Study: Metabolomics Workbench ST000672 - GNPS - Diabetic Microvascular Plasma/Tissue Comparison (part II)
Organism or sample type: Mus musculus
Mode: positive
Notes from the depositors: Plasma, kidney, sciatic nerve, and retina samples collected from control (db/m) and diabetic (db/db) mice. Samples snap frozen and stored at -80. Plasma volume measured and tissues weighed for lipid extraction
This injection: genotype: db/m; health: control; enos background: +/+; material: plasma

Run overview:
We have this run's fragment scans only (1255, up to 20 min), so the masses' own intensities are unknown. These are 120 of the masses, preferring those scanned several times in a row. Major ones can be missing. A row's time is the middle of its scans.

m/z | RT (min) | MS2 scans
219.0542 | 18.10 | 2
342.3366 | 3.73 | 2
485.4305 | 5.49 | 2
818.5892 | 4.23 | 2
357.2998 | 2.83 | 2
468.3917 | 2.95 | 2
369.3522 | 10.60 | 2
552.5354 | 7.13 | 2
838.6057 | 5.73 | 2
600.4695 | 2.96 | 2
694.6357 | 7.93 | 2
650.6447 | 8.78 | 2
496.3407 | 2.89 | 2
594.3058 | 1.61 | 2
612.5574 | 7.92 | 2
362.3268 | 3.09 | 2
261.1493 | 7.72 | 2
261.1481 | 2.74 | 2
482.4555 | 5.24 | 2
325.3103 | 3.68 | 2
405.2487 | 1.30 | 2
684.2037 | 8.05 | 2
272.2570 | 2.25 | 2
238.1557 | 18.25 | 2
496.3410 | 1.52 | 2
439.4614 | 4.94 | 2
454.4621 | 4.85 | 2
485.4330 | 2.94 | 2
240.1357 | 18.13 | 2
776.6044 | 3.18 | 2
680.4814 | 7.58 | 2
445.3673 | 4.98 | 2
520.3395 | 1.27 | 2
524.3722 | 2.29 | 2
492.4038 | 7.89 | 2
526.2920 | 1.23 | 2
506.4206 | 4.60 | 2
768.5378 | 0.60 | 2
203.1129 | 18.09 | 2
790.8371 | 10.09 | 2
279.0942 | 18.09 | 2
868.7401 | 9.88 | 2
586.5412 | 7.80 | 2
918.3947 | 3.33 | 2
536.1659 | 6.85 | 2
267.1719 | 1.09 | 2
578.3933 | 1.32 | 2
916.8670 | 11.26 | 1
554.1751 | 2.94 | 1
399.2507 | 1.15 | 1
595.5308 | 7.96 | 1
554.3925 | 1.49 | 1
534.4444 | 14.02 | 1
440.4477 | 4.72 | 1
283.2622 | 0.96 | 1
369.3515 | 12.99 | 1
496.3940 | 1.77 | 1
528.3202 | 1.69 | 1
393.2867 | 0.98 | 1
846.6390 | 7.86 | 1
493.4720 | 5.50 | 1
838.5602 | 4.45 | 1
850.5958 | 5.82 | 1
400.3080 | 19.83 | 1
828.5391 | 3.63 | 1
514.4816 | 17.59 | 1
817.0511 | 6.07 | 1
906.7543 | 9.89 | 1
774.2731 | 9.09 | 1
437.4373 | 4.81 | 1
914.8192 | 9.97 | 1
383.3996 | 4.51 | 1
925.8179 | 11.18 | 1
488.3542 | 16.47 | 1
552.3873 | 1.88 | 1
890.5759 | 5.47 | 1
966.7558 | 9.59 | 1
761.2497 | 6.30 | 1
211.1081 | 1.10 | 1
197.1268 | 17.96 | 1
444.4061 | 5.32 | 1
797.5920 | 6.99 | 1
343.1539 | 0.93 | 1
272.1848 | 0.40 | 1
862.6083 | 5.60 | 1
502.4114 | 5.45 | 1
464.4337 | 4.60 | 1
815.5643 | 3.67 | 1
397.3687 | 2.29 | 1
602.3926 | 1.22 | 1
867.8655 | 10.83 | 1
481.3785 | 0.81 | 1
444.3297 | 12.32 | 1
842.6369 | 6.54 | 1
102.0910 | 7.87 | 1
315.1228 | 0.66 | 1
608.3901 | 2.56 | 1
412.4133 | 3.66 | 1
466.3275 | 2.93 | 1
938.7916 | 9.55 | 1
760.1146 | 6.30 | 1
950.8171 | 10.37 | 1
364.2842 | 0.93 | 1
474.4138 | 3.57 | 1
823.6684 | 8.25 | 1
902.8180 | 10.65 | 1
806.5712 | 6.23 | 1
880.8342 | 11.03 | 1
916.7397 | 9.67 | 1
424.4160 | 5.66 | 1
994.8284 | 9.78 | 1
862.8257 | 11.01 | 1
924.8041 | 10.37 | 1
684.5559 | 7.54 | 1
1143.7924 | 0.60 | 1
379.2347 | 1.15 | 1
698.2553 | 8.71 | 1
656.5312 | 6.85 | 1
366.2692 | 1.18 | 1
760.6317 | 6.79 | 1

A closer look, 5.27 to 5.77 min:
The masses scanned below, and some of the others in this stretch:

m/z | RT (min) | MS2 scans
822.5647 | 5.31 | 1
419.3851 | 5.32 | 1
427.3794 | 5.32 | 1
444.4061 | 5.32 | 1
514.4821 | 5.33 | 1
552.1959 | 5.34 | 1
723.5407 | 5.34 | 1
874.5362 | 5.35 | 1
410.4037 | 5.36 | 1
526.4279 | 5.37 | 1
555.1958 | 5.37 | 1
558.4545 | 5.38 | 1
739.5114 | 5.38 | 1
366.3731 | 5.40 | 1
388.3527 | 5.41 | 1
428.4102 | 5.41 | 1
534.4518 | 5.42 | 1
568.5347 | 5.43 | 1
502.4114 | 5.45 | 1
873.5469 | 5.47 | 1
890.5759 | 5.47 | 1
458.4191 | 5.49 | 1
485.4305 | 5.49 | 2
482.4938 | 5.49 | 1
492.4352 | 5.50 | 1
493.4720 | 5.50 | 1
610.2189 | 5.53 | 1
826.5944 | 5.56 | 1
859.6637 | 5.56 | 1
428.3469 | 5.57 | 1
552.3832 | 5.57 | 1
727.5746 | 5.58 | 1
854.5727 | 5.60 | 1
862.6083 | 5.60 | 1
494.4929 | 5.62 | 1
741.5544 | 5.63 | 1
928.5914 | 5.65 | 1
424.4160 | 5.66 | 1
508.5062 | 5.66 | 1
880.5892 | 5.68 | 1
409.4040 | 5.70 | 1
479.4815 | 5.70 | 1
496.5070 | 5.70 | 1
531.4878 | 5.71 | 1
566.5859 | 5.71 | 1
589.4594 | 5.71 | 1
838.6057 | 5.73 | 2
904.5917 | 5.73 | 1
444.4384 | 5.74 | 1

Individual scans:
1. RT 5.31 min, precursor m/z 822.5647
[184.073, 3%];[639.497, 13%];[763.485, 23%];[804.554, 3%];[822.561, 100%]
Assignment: Best ion formula, uncertain: C44H82NNaO9P+.

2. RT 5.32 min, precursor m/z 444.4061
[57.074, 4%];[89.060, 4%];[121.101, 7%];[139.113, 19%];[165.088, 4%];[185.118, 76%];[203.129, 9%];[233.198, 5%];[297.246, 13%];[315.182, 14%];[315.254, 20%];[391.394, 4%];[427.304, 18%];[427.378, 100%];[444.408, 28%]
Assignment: Likely formula C26H50O4 ([M+NH4]+, ion C26H54NO4+). Likely class: Fatty Acyls.
Peak formulas, by exact mass:
- 121.101: C9H13+
- 139.113: C9H15O+
- 185.118: C10H17O3+
- 203.129: C10H19O4+
- 315.254: C18H35O4+ (C8H19N lost)
- 427.378: C26H51O4+ (NH3 lost)
- 444.408: C26H54NO4+ precursor

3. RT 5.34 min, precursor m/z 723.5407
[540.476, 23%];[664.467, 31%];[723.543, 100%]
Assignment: Likely formula C39H77N2O6P ([M+Na]+, ion C39H77N2NaO6P+). Likely class: Sphingolipids.
Peak formulas, by exact mass:
- 664.467: C36H68NNaO6P+ (C3H9N lost)
- 723.543: C39H77N2NaO6P+ precursor

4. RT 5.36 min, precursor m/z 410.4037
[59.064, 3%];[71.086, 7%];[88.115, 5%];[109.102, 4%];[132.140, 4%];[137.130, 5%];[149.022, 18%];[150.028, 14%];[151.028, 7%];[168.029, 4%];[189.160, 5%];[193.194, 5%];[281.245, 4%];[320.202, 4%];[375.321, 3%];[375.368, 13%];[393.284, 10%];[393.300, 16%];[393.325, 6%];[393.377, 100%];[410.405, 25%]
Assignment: Losses from the precursor: NH3 to 393.377, H2O + NH3 to 375.368. Low-mass fragments fit 71.086 C5H11+. No formula scored well. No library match.

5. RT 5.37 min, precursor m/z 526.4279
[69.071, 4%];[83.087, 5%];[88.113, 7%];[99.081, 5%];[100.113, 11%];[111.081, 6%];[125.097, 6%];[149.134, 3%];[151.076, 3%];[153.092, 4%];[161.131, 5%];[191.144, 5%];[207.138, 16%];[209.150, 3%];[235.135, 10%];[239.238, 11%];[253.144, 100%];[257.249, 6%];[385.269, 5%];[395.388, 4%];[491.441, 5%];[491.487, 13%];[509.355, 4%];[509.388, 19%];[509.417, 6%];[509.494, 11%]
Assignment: Low-mass fragments fit 125.097 C8H13O+, 111.081 C7H11O+, 100.113 C6H14N+, 88.113 C5H14N+. No formula scored well. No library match.

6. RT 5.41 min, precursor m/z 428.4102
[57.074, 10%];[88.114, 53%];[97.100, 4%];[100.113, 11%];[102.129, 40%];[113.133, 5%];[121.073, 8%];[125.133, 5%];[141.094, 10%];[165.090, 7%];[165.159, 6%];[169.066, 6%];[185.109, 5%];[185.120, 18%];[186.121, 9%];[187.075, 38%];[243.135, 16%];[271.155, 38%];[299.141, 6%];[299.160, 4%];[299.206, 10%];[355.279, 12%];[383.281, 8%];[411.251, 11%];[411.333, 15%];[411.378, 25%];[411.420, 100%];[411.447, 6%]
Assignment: Low-mass fragments fit 102.129 C6H16N+, 100.113 C6H14N+. No formula scored well. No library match.

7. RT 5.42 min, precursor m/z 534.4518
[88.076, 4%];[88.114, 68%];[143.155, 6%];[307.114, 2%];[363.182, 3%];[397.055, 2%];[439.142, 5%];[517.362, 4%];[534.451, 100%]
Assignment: Low-mass fragments fit 143.155 C8H19N2+, 88.076 C4H10NO+. No formula scored well. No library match.

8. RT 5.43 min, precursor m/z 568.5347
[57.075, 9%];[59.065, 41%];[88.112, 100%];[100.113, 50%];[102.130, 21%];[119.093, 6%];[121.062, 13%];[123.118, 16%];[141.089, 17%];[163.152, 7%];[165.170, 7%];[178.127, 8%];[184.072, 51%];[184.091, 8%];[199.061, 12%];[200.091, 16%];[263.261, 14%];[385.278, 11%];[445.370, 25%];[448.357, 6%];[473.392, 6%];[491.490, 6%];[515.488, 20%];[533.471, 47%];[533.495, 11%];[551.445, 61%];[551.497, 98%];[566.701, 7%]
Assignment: Low-mass fragments fit 123.118 C9H15+, 100.113 C6H14N+, 88.112 C5H14N+. No formula scored well. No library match.

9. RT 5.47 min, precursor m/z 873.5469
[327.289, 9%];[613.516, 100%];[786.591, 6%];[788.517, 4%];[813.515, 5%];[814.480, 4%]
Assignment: [M+H]+ of PI 37:4, C46H81O13P.
Peak formulas, by exact mass:
- 327.289: C20H39O3+

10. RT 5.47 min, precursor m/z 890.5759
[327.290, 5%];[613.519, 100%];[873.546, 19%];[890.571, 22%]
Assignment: Appears at about the same time as scan 9, and together they fit one molecule, C46H81O13P, as [M+H]+ there and [M+NH4]+ here. That would make the ion C46H85NO13P+.
Peak formulas, by exact mass:
- 327.290: C20H39O3+
- 613.519: C40H69O4+
- 873.546: C46H82O13P+ (NH3 lost)
- 890.571: C46H85NO13P+ precursor

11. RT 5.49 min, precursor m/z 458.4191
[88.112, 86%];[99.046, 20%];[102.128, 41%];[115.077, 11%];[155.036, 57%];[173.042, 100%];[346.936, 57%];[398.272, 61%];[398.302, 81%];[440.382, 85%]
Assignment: Low-mass fragments fit 102.128 C6H16N+, 99.046 C5H7O2+, 88.112 C5H14N+. No formula scored well. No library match.

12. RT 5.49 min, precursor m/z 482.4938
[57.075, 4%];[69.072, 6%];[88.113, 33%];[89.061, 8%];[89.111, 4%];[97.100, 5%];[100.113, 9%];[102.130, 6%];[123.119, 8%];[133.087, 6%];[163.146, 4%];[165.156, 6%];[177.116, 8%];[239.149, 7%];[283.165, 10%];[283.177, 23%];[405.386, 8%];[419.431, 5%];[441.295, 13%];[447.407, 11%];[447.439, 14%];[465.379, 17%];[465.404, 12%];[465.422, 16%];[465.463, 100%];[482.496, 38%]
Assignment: Low-mass fragments fit 133.087 C6H13O3+, 100.113 C6H14N+, 88.113 C5H14N+. No formula scored well. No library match.

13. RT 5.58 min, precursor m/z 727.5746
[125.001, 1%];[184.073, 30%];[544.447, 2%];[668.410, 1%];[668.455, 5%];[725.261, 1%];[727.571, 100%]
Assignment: SM 36:3;O2, C41H79N2O6P, [M+H]+; sphingomyelin by its class-specific fragments.
Peak formulas, by exact mass:
- 184.073: C5H15NO4P+
- 727.571: C41H80N2O6P+ precursor

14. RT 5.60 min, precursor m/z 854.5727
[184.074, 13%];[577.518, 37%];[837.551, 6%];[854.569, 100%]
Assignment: Level 4: C43H85NO13P+.
Peak formulas, by exact mass:
- 184.074: C5H15NO4P+
- 577.518: C37H69O4+
- 837.551: C43H82O13P+ (NH3 lost)
- 854.569: C43H85NO13P+ precursor

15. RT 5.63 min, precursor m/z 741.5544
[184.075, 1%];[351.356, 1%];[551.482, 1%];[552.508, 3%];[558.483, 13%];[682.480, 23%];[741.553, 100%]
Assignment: Likely formula C39H79N2O7P ([M+Na]+, ion C39H79N2NaO7P+). Likely class: Sphingolipids.
Peak formulas, by exact mass:
- 682.480: C36H70NNaO7P+ (C3H9N lost)
- 741.553: C39H79N2NaO7P+ precursor

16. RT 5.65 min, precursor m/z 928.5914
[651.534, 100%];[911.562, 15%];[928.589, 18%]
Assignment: Tentatively the lipid PI 40:6 (C49H83O13P, [M+NH4]+).
Peak formulas, by exact mass:
- 911.562: C49H84O13P+ (NH3 lost)
- 928.589: C49H87NO13P+ precursor

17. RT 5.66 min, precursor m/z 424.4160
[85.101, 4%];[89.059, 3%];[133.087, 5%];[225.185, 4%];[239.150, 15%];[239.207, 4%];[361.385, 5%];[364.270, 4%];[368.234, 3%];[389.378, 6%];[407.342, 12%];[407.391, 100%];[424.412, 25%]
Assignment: Best ion formula, uncertain: C27H54NO2+. A better scan would help confirm this.
Peak formulas, by exact mass:
- 225.185: C14H25O2+ (C13H29N lost)
- 361.385: C26H49+ (CH5NO2 lost)
- 389.378: C27H49O+ (H2O + NH3 lost)
- 407.391: C27H51O2+ (NH3 lost)
- 424.412: C27H54NO2+ precursor

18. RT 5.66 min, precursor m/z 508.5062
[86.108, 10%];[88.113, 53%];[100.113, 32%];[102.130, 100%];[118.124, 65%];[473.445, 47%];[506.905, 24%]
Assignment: Low-mass fragments fit 118.124 C6H16NO+, 100.113 C6H14N+, 88.113 C5H14N+. No formula scored well. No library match.

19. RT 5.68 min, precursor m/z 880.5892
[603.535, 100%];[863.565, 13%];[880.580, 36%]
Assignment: Likely formula C45H83O13P ([M+NH4]+, ion C45H87NO13P+). Likely class: Glycerophospholipids.
Peak formulas, by exact mass:
- 603.535: C39H71O4+
- 863.565: C45H84O13P+ (NH3 lost)

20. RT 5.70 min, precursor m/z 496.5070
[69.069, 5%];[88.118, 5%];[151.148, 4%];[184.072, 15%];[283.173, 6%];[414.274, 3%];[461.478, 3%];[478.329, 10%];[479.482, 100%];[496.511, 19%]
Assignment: Ion formula C32H66NO2+; adduct and structure open.
Peak formulas, by exact mass:
- 69.069: C5H9+
- 479.482: C32H63O2+ (NH3 lost)
- 496.511: C32H66NO2+ precursor

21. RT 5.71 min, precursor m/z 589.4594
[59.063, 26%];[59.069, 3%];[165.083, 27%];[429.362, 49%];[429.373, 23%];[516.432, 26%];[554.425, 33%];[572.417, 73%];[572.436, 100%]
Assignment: Losses from the precursor: NH3 to 572.436, H2O + NH3 to 554.425. Ranked ion formulas (unconfirmed): C35H61N2O5+, score 0.45. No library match.

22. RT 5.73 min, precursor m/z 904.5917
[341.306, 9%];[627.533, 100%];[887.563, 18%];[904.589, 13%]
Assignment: Likely formula C47H83O13P ([M+NH4]+, ion C47H87NO13P+). Likely class: Glycerophospholipids.
Peak formulas, by exact mass:
- 341.306: C21H41O3+
- 627.533: C41H71O4+
- 887.563: C47H84O13P+ (NH3 lost)
- 904.589: C47H87NO13P+ precursor

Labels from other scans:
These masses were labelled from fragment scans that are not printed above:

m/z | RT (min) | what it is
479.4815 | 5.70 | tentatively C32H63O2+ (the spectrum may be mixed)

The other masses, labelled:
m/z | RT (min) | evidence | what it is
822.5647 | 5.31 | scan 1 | tentatively C44H82NNaO9P+
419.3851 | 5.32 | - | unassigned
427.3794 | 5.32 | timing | probably [M+H]+ of the molecule that gives 444.4061 (C26H50O4)
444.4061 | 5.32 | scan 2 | probably C26H50O4 [M+NH4]+
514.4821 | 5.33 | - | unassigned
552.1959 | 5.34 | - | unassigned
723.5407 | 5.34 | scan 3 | probably C39H77N2O6P [M+Na]+
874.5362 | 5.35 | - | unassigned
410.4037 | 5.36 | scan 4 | unassigned
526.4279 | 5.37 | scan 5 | unassigned
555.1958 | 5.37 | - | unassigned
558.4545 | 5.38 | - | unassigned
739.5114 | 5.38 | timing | probably [M+K]+ of the molecule that gives 723.5407 (C39H77N2O6P)
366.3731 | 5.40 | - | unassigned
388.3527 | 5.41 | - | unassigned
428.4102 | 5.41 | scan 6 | unassigned
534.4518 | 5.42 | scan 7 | unassigned
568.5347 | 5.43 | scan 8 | unassigned
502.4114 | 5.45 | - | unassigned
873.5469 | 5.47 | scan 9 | PI 37:4, C46H81O13P [M+H]+
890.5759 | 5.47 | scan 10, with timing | probably [M+NH4]+ of the molecule that gives 873.5469 (PI 37:4)
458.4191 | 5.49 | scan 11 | unassigned
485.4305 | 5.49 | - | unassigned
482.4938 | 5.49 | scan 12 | unassigned
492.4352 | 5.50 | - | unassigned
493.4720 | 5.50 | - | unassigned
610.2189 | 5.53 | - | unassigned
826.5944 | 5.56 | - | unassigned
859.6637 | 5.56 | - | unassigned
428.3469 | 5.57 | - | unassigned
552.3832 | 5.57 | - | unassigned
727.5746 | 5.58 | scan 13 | SM 36:3;O2, C41H79N2O6P [M+H]+
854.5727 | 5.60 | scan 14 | C43H85NO13P+
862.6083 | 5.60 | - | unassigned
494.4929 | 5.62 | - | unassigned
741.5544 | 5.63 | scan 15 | probably C39H79N2O7P [M+Na]+
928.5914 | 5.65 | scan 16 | tentatively PI 40:6, C49H83O13P [M+NH4]+
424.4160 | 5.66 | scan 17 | tentatively C27H54NO2+
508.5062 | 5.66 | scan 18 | unassigned
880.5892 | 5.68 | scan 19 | probably C45H83O13P [M+NH4]+
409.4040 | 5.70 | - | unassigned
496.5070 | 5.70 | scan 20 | C32H66NO2+
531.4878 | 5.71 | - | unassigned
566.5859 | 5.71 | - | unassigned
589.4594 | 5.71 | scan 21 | unassigned
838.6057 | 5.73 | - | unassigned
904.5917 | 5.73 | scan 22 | probably C47H83O13P [M+NH4]+
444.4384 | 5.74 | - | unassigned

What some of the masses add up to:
- At 5.32 min, 2 masses probably come from one molecule, C26H50O4: 444.4061 [M+NH4]+ and 427.3794 [M+H]+.
- At 5.34 min, 2 masses probably come from one molecule, C39H77N2O6P: 723.5407 [M+Na]+ and 739.5114 [M+K]+.
- At 5.47 min, 2 masses probably come from one molecule, PI 37:4 (C46H81O13P): 873.5469 [M+H]+ and 890.5759 [M+NH4]+.